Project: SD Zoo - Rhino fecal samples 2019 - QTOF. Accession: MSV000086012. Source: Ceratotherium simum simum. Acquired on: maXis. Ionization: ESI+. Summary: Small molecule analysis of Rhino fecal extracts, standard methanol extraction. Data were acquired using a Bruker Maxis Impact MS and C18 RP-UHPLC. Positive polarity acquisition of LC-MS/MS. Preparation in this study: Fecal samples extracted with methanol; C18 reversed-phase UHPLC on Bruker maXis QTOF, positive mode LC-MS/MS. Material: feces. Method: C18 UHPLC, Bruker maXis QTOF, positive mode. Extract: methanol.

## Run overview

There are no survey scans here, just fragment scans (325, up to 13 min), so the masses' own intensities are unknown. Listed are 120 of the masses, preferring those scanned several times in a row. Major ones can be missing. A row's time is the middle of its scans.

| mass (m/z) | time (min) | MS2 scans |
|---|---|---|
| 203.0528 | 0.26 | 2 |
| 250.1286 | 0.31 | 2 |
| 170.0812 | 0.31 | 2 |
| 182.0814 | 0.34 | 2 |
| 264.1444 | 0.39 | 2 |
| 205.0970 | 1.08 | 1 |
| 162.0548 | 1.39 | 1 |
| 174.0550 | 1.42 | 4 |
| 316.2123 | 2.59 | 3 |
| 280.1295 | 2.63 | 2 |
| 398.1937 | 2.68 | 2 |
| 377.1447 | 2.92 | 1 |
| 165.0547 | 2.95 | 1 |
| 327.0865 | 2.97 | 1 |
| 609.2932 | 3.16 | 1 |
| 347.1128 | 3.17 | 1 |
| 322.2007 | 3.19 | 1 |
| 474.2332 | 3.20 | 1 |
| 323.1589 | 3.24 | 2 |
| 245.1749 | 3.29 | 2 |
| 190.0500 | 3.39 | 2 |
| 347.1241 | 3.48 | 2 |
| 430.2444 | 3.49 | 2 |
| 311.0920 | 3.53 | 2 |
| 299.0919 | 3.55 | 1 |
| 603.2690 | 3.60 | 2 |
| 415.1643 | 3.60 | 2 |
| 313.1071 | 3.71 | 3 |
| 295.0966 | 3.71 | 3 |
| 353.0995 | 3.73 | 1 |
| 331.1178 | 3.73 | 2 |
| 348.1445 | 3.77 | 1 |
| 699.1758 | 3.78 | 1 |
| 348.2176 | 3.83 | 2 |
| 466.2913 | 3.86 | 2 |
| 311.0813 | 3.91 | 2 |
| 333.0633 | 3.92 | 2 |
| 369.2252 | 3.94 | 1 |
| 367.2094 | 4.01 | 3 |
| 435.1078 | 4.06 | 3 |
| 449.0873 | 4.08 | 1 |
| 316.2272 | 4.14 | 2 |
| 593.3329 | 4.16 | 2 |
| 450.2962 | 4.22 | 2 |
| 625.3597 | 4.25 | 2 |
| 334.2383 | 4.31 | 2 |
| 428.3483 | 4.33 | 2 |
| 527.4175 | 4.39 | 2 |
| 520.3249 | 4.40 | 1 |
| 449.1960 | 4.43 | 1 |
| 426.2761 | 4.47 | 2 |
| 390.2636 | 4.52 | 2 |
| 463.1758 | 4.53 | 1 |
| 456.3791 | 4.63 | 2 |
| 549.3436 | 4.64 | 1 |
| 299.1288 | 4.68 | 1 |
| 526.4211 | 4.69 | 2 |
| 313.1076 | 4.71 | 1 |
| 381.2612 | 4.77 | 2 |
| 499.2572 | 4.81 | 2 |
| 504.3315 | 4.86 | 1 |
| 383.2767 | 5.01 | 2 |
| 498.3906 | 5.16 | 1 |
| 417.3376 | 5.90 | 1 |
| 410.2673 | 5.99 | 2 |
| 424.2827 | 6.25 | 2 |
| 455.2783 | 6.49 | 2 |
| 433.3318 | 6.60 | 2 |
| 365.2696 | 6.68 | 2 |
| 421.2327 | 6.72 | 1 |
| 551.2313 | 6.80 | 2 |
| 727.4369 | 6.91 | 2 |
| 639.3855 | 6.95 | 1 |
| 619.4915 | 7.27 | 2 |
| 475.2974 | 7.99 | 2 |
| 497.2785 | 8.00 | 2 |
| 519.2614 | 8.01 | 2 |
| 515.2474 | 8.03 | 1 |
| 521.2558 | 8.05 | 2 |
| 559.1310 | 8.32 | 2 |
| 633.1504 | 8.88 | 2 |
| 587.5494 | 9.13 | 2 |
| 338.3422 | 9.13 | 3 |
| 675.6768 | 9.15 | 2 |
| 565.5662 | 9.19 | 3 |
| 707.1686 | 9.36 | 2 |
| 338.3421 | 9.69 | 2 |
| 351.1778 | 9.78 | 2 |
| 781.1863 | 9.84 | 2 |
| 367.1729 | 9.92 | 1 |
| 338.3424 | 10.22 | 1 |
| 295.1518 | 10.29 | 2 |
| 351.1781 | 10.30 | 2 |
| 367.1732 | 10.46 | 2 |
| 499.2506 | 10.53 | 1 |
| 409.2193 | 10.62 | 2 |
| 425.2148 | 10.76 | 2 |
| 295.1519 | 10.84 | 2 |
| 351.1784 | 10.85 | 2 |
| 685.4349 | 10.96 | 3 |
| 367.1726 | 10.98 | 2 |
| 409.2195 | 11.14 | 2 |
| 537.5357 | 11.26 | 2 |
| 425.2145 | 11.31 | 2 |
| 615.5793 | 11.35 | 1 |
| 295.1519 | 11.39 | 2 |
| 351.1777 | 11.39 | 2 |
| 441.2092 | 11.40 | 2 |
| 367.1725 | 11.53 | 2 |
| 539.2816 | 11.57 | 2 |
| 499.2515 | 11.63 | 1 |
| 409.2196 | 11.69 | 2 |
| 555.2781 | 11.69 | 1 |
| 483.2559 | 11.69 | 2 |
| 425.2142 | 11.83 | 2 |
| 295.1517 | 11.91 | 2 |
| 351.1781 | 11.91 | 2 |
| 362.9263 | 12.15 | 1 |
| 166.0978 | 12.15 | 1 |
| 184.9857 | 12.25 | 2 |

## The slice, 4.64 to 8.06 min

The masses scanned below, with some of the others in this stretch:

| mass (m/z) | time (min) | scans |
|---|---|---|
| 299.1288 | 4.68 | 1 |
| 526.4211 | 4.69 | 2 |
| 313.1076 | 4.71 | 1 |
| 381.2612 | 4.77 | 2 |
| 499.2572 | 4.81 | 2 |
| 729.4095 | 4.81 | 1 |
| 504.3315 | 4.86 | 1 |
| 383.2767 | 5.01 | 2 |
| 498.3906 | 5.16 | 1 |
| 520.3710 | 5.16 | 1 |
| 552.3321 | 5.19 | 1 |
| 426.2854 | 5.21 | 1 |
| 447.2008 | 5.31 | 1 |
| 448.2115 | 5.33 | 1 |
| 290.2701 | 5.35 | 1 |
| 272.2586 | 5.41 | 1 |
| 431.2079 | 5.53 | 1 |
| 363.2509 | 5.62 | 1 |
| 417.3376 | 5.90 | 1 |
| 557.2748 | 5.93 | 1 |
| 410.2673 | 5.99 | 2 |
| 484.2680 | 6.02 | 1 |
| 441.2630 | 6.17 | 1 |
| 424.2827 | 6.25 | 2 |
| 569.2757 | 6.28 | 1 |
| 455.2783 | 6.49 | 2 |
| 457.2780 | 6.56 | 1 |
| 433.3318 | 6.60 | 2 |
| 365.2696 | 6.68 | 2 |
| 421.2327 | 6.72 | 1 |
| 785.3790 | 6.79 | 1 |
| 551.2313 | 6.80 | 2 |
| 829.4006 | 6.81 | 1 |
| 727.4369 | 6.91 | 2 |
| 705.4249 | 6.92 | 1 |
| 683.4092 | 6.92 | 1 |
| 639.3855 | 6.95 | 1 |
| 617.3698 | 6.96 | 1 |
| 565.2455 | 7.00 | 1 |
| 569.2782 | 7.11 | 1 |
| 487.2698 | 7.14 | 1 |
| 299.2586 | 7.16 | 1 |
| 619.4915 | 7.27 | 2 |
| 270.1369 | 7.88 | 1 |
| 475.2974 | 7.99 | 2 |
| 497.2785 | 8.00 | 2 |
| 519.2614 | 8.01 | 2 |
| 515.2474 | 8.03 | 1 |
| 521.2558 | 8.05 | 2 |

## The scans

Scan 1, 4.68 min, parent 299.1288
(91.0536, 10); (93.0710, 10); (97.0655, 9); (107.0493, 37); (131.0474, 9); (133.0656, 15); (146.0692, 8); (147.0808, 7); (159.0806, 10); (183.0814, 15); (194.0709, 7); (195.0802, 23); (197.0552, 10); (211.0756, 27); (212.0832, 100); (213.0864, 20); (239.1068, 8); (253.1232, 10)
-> Tentative formulas, best first: C18H19O4+ 0.77. The first would be C18H18O4 as [M+H]+. If C18H19O4+: fragments: 253.1232 C17H17O2+, 239.1068 C16H15O2+, 211.0756 C14H11O2+, 195.0802 C14H11O+, 183.0814 C13H11O+, 159.0806 C11H11O+, 147.0808 C10H11O+, 133.0656 C9H9O+, 107.0493 C7H7O+, 97.0655 C6H9O+, 93.0710 C7H9+, 91.0536 C7H7+.

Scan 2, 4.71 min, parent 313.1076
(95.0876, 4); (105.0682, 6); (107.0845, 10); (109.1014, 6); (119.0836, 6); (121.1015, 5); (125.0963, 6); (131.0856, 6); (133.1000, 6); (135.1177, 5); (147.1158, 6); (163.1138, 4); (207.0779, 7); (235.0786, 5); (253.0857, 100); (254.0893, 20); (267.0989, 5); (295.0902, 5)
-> Ion formula probably C18H17O5+. This scan alone may not settle the call. Estimated probability 0.78.
Peak formulas, by exact mass:
  253.0857 C16H13O3+
  131.0856 C10H11+

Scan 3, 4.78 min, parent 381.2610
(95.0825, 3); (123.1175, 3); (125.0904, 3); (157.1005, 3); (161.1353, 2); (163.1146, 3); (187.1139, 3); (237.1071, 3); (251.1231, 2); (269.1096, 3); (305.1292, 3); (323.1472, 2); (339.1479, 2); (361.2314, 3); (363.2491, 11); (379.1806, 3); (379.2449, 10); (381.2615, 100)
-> Ion formula probably C20H38NaO5+. This scan alone may not settle the call.

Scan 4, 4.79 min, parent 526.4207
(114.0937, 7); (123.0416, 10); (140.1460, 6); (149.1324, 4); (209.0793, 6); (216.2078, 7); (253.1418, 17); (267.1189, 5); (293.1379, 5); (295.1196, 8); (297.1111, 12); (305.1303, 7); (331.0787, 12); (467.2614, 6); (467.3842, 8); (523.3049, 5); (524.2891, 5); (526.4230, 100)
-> Ion formula probably C29H56N3O5+. This scan alone may not settle the call.

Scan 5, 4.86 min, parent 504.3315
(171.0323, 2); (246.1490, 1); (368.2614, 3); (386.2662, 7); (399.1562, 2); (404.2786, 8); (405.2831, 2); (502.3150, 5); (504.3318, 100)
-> Ion formula probably C29H46NO6+.

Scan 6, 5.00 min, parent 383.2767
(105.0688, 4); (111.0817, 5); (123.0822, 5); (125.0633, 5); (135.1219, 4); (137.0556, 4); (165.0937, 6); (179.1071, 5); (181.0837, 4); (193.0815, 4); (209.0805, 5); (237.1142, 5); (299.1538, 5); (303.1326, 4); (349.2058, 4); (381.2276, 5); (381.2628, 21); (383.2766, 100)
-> Ion formula probably C20H40NaO5+. This scan alone may not settle the call.

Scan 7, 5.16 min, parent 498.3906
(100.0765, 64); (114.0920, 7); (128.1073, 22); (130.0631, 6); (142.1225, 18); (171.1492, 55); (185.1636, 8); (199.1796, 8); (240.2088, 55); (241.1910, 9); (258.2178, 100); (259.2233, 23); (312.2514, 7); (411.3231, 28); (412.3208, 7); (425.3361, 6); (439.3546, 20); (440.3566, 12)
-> Ion formula probably C27H52N3O5+. Estimated probability 0.82.
Peak formulas, by exact mass:
  439.3546 C25H47N2O4+
  411.3231 C23H43N2O4+
  258.2178 C13H28N3O2+
  241.1910 C13H25N2O2+
  171.1492 C9H19N2O+
  142.1225 C8H16NO+
  128.1073 C7H14NO+
  114.0920 C6H12NO+
  100.0765 C5H10NO+

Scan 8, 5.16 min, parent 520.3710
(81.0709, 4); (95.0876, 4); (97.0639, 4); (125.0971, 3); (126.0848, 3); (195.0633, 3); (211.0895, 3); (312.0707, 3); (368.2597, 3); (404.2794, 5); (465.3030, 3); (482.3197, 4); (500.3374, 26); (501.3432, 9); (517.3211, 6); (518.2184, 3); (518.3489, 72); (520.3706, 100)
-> Ion formula probably C27H51N3NaO5+. Another ion of the same compound would help confirm this.

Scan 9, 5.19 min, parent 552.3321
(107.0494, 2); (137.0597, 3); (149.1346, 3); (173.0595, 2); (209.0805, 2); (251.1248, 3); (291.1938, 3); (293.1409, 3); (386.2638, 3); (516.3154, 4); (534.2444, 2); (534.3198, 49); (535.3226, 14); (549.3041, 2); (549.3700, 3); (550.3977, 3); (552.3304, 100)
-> Ion formula probably C31H47NNaO6+. This scan alone may not settle the call. Estimated probability 0.72.
Peak formulas, by exact mass:
  552.3304 C31H47NNaO6+ (precursor)
  534.3198 C31H45NNaO5+
  291.1938 C16H28NaO3+
  209.0805 C11H13O4+
  173.0595 C11H9O2+
  137.0597 C8H9O2+
  107.0494 C7H7O+

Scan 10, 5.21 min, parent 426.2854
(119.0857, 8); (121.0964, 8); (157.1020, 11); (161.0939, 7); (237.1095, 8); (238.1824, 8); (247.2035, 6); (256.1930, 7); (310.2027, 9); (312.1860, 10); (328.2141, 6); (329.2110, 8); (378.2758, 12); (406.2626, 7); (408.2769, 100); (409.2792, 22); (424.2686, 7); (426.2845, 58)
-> C23H40NO6+; most likely C23H39NO6 as [M+H]+. No structure assigned. This scan alone may not settle the call. Estimated probability 0.75.
Peak formulas, by exact mass:
  426.2845 C23H40NO6+ (precursor)
  408.2769 C23H38NO5+
  329.2110 C21H29O3+
  310.2027 C17H28NO4+
  157.1020 C12H13+
  119.0857 C9H11+
Structure candidates for C23H39NO6 [M+H]+, most likely first:
  32% Prostaglandin E2 serinol amide, CCCCCC(O)C=CC1C(O)CC(=O)C1CC=CCCCC(=O)NC(CO)CO
  68% other

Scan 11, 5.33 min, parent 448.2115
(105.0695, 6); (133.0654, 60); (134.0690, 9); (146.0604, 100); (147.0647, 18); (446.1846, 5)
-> Ion formula probably C27H30NO5+. This scan alone may not settle the call. Estimated probability 0.78.
Peak formulas, by exact mass:
  146.0604 C9H8NO+
  133.0654 C9H9O+
  105.0695 C8H9+

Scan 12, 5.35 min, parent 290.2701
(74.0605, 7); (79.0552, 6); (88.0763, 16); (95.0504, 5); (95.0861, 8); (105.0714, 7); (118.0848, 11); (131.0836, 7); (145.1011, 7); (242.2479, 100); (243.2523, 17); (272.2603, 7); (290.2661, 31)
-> C16H36NO3+; most likely C16H35NO3 as [M+H]+. No structure assigned. Estimated probability 0.79. Class: Organonitrogen compounds.
Peak formulas, by exact mass:
  290.2661 C16H36NO3+ (precursor)
  242.2479 C15H32NO+
  95.0861 C7H11+
  88.0763 C4H10NO+
  79.0552 C6H7+
  74.0605 C3H8NO+
Structure candidates for C16H35NO3 [M+H]+, most likely first:
  46% N,N-bis(2-hydroxyethyl)dodecan-1-amine oxide, CCCCCCCCCCCC[N+]([O-])(CCO)CCO
  54% other

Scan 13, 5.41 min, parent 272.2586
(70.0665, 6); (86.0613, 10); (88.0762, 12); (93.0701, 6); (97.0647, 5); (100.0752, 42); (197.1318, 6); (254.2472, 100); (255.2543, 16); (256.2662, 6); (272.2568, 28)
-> C16H34NO2+; most likely C16H33NO2 as [M+H]+. No structure assigned.

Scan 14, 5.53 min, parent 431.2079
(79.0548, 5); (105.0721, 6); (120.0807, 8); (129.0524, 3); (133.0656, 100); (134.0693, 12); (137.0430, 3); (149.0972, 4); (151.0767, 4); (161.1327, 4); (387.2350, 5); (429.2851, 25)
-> Ion formula probably C24H31O7+. This scan alone may not settle the call. Estimated probability 0.81.
Peak formulas, by exact mass:
  161.1327 C12H17+
  149.0972 C10H13O+
  133.0656 C9H9O+
  79.0548 C6H7+

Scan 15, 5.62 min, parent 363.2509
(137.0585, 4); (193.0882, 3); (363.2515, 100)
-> Ion formula probably C20H36NaO4+. This scan alone may not settle the call. Estimated probability 0.73.
Peak formulas, by exact mass:
  363.2515 C20H36NaO4+ (precursor)
  137.0585 C6H10NaO2+

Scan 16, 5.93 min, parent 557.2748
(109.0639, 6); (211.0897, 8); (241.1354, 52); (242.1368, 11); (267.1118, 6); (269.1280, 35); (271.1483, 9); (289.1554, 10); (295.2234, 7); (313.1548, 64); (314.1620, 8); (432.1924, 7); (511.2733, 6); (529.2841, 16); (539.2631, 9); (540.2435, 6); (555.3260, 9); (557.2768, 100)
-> C32H37N4O5+; most likely C32H36N4O5 as [M+H]+. No structure assigned.

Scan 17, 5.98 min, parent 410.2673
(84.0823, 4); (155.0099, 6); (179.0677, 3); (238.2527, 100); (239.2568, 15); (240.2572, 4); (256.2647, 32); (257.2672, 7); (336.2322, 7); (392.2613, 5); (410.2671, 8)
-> C19H41NO6P+; most likely C19H40NO6P as [M+H]+. No structure assigned. This scan alone may not settle the call. Estimated probability 0.75.
Peak formulas, by exact mass:
  410.2671 C19H41NO6P+ (precursor)
  256.2647 C16H34NO+
  238.2527 C16H32N+
  155.0099 C3H8O5P+

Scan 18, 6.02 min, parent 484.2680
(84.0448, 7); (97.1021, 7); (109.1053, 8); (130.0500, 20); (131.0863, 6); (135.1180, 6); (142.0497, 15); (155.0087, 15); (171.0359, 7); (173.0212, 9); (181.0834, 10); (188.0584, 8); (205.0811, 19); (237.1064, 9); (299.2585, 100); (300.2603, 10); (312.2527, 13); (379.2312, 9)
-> A weak lead: LPS 15:0, C21H42NO9P, [M+H]+. Estimated probability 0.68.
Peak formulas, by exact mass:
  299.2585 C18H35O3+
  173.0212 C3H10O6P+
  142.0497 C6H8NO3+
  135.1180 C10H15+
  131.0863 C10H11+
  130.0500 C5H8NO3+
  97.1021 C7H13+
  84.0448 C4H6NO+

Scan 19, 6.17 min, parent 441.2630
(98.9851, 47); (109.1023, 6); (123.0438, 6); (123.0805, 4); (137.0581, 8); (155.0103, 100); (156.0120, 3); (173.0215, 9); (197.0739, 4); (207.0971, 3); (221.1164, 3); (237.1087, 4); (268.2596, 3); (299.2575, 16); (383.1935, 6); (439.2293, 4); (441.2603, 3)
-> Ion formula probably C20H42O8P+. Estimated probability 0.57.
Peak formulas, by exact mass:
  441.2603 C20H42O8P+ (precursor)
  173.0215 C3H10O6P+
  155.0103 C3H8O5P+
  123.0805 C8H11O+
  123.0438 C7H7O2+
  109.1023 C8H13+
  98.9851 H4O4P+

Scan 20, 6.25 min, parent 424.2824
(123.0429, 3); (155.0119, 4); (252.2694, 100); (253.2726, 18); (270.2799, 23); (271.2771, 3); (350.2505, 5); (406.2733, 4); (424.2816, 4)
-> C20H43NO6P+; most likely C20H42NO6P as [M+H]+. No structure assigned. Estimated probability 0.89. Class: Glycerophospholipids.
Peak formulas, by exact mass:
  424.2816 C20H43NO6P+ (precursor)
  406.2733 C20H41NO5P+
  270.2799 C17H36NO+
  252.2694 C17H34N+

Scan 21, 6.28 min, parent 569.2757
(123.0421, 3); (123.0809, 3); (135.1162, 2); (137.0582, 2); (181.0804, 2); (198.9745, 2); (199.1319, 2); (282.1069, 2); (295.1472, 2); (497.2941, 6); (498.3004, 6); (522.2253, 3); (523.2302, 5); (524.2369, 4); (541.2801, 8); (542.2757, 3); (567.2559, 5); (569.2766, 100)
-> Ion formula probably C33H37N4O5+. This scan alone may not settle the call.

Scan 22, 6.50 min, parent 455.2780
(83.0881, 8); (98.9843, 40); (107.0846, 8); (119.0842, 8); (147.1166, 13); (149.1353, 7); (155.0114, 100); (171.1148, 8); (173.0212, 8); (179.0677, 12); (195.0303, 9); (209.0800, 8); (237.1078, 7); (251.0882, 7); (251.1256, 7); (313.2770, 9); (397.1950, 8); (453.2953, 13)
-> Ion formula probably C21H44O8P+. This scan alone may not settle the call. Estimated probability 0.73.
Peak formulas, by exact mass:
  173.0212 C3H10O6P+
  155.0114 C3H8O5P+
  147.1166 C11H15+
  98.9843 H4O4P+

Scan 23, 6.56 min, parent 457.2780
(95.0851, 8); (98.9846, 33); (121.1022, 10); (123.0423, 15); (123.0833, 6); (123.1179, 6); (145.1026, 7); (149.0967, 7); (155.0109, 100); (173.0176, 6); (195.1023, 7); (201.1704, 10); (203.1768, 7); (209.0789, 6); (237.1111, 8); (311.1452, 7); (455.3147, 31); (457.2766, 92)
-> Tentatively Bis[2-(2-butoxyethoxy)ethyl] hexandioate, CCCCOCCOCCOC(=O)CCCCC(=O)OCCOCCOCCCC (C22H42O8, [M+Na]+). Another ion of the same compound would help confirm this. Estimated probability 0.54.
Peak formulas, by exact mass:
  237.1111 C11H18NaO4+
  209.0789 C9H14NaO4+
  195.1023 C11H15O3+
  149.0967 C10H13O+
  123.1179 C9H15+
  123.0423 C5H8NaO2+
  121.1022 C9H13+
  95.0851 C7H11+

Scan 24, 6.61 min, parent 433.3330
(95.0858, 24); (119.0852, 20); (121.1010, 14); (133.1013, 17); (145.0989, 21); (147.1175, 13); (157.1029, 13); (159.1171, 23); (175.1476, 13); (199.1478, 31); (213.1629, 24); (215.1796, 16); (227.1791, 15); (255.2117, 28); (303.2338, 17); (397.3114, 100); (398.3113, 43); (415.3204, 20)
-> Likely trihydroxycholestanoic acid, CC(CCCC(C)C1CCC2C3C(O)CC4CC(O)CCC4(C)C3CC(O)C12C)C(=O)O or a close isomer (C27H46O5, [M+H-H2O]+). Estimated probability 0.82. Class: Steroids and steroid derivatives.
Peak formulas, by exact mass:
  415.3204 C27H43O3+
  397.3114 C27H41O2+
  255.2117 C19H27+
  227.1791 C17H23+
  215.1796 C16H23+
  199.1478 C15H19+
  175.1476 C13H19+
  159.1171 C12H15+
  147.1175 C11H15+
  133.1013 C10H13+
  121.1010 C9H13+
  119.0852 C9H11+
  95.0858 C7H11+
Structure candidates, most likely first:
  13% trihydroxycholestanoic acid, CC(CCCC(C)C1CCC2C3C(O)CC4CC(O)CCC4(C)C3CC(O)C12C)C(=O)O as [M+H-H2O]+
  4% 3beta,7alpha-Dihydroxy-5-cholestenoate, CC(CCCC(C)C1CCC2C3C(O)C=C4CC(O)CCC4(C)C3CCC12C)C(=O)O as [M+H]+
  4% 3beta,4beta-dihydroxycholest-5-en-26-oate, CC(CCCC(C)C1CCC2C3CC=C4C(O)C(O)CCC4(C)C3CCC12C)C(=O)O as [M+H]+
  79% other

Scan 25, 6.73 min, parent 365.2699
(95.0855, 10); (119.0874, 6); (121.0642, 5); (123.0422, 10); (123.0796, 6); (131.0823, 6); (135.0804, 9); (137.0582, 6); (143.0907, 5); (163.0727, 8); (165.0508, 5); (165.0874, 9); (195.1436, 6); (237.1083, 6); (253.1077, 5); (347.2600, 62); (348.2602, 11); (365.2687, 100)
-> Ion formula probably C22H37O4+. This scan alone may not settle the call. Estimated probability 0.73.
Peak formulas, by exact mass:
  365.2687 C22H37O4+ (precursor)
  347.2600 C22H35O3+
  135.0804 C9H11O+
  121.0642 C8H9O+
  95.0855 C7H11+

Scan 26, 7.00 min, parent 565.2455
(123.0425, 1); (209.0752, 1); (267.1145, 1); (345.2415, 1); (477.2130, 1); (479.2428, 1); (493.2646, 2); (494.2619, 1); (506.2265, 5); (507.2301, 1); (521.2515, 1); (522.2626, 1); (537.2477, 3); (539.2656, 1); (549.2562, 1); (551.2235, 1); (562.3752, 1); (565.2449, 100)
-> Ion formula probably C33H33N4O5+. This scan alone may not settle the call.

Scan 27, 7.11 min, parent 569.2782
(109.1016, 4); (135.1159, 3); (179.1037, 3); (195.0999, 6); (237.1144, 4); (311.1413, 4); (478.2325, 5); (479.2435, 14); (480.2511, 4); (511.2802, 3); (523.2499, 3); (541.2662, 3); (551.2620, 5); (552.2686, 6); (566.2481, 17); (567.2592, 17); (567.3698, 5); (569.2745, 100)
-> Ion formula probably C33H37N4O5+. This scan alone may not settle the call.

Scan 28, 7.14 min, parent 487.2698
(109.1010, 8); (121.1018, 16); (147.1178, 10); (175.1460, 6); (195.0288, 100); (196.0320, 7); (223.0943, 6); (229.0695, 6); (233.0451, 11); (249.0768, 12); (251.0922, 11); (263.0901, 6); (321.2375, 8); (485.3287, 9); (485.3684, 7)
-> C28H39O7+; most likely C28H38O7 as [M+H]+. No structure assigned. Estimated probability 0.80.
Peak formulas, by exact mass:
  251.0922 C13H15O5+
  249.0768 C13H13O5+
  233.0451 C12H9O5+
  195.0288 C9H7O5+
  147.1178 C11H15+
  121.1018 C9H13+
  109.1010 C8H13+
Structure candidates for C28H38O7 [M+H]+, most likely first:
  44% Macrocarpal N, CC(=O)CCC1C(C2C(=O)CCC2(C)C(CC(C)C)c2c(O)c(C=O)c(O)c(C=O)c2O)C1(C)C
  11% CC(=O)CCC1C(C2CC(C)(C(CC(C)C)c3c(O)c(C=O)c(O)c(C=O)c3O)CC2=O)C1(C)C
  45% other

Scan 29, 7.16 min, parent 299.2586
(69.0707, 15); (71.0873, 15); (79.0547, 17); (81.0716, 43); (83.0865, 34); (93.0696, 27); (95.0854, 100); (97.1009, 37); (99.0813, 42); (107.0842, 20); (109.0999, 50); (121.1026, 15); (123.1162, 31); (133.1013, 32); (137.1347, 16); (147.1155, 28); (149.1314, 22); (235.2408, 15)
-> C18H35O3+; most likely C18H34O3 as [M+H]+. No structure assigned. Estimated probability 0.82.
Peak formulas, by exact mass:
  133.1013 C10H13+
  123.1162 C9H15+
  99.0813 C6H11O+
  97.1009 C7H13+
  95.0854 C7H11+
  93.0696 C7H9+
  83.0865 C6H11+
  79.0547 C6H7+
  69.0707 C5H9+

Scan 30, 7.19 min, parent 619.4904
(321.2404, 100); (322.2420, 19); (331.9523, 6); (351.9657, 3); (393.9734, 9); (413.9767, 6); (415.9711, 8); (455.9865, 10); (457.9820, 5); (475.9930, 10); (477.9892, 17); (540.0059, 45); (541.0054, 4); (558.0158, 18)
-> Composition C36H68NaO6+; not identified further. Much of the strong signal is not assigned to this ion.

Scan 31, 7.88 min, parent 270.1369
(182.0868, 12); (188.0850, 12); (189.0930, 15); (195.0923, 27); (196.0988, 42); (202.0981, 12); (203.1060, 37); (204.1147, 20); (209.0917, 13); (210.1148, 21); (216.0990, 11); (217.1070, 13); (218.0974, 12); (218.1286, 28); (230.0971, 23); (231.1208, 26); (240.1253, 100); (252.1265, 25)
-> Precursor loses H2O to 252.1265, C2H4O2 to 210.1148.

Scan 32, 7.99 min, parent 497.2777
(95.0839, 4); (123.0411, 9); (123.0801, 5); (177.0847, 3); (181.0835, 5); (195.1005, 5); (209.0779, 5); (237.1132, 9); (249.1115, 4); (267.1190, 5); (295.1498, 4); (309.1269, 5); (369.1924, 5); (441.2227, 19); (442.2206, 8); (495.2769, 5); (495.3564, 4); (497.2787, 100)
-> Ion formula probably C24H41N4O5S+. This scan alone may not settle the call.

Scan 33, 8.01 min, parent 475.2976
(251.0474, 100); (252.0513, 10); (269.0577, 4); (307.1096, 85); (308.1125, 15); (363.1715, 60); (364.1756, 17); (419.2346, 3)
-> C28H44O4P+; most likely C28H43O4P as [M+H]+. No structure assigned. Estimated probability 0.90. Class: Organic phosphoric acids and derivatives.
Peak formulas, by exact mass:
  363.1715 C20H28O4P+
  307.1096 C16H20O4P+
  251.0474 C12H12O4P+

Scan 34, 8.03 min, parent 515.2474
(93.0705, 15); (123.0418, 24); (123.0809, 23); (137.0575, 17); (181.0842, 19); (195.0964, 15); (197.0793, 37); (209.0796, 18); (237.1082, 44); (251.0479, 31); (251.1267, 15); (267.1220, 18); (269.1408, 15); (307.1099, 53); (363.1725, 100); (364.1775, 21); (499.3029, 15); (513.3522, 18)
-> Ion formula probably C21H35N6O9+. This spectrum alone may not be enough to confirm it. Estimated probability 0.67.
Peak formulas, by exact mass:
  269.1408 C15H17N4O+
  267.1220 C12H17N3O4+•
  251.1267 C12H17N3O3+•
  237.1082 C8H17N2O6+
  209.0796 C9H11N3O3+•
  197.0793 C6H9N6O2+
  181.0842 C6H9N6O+
  123.0809 C8H11O+
  93.0705 C7H9+

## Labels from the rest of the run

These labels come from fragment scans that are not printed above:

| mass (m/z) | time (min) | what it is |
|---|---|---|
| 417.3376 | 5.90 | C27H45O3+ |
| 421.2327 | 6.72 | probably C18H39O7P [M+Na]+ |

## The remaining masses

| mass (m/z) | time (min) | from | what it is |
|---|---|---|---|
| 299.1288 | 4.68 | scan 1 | unknown |
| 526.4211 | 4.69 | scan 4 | tentatively C29H56N3O5+ |
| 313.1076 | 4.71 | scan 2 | tentatively C18H17O5+ |
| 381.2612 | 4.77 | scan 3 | tentatively C20H38NaO5+ |
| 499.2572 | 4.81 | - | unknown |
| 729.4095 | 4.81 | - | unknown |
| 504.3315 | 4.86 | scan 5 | tentatively C29H46NO6+ |
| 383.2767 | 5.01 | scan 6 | tentatively C20H40NaO5+ |
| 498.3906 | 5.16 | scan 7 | tentatively C27H52N3O5+ |
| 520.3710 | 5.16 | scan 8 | tentatively C27H51N3NaO5+ |
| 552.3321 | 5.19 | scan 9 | tentatively C31H47NNaO6+ |
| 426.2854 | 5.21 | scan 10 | probably C23H39NO6 [M+H]+ |
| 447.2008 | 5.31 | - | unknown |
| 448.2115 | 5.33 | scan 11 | tentatively C27H30NO5+ |
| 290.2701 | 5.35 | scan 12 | probably C16H35NO3 [M+H]+ |
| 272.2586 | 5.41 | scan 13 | probably C16H33NO2 [M+H]+ |
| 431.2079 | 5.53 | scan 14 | tentatively C24H31O7+ |
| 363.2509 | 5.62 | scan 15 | tentatively C20H36NaO4+ |
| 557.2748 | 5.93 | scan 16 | probably C32H36N4O5 [M+H]+ |
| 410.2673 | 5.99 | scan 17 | probably C19H40NO6P [M+H]+ |
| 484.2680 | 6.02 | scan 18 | tentatively LPS 15:0, C21H42NO9P [M+H]+ |
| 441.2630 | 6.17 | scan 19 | tentatively C20H42O8P+ |
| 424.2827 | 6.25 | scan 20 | probably C20H42NO6P [M+H]+ |
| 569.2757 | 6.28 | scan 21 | tentatively C33H37N4O5+ |
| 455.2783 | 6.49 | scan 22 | tentatively C21H44O8P+ |
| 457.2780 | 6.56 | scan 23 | tentatively Bis[2-(2-butoxyethoxy)ethyl] hexandioate, C22H42O8 [M+Na]+, usually a lab contaminant |
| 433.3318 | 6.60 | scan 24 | likely trihydroxycholestanoic acid or an isomer, C27H46O5 [M+H-H2O]+ |
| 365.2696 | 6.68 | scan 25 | tentatively C22H37O4+ |
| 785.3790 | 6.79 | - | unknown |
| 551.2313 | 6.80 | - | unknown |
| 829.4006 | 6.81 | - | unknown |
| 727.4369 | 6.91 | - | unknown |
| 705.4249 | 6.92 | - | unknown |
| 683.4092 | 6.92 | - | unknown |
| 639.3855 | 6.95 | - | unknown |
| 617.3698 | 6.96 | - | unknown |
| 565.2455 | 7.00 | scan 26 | tentatively C33H33N4O5+ |
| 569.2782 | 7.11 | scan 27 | tentatively C33H37N4O5+ |
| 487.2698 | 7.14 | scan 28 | probably C28H38O7 [M+H]+ |
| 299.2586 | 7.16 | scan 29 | probably C18H34O3 [M+H]+ |
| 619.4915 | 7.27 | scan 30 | probably C36H68NaO6+ (the spectrum may be mixed) |
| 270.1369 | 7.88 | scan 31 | unknown |
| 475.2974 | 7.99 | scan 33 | probably C28H43O4P [M+H]+ |
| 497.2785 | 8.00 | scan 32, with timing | tentatively C24H41N4O5S+, though it may just be [M+Na]+ of the molecule that gives 475.2974 (C28H43O4P) |
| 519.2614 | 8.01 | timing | probably [M+2Na-H]+ of the molecule that gives 475.2974 (C28H43O4P) |
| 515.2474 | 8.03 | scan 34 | tentatively C21H35N6O9+ |
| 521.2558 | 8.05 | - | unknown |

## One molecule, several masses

- At 7.99 min, 2 masses probably come from one molecule, C28H43O4P: 475.2974 [M+H]+ and 519.2614 [M+2Na-H]+.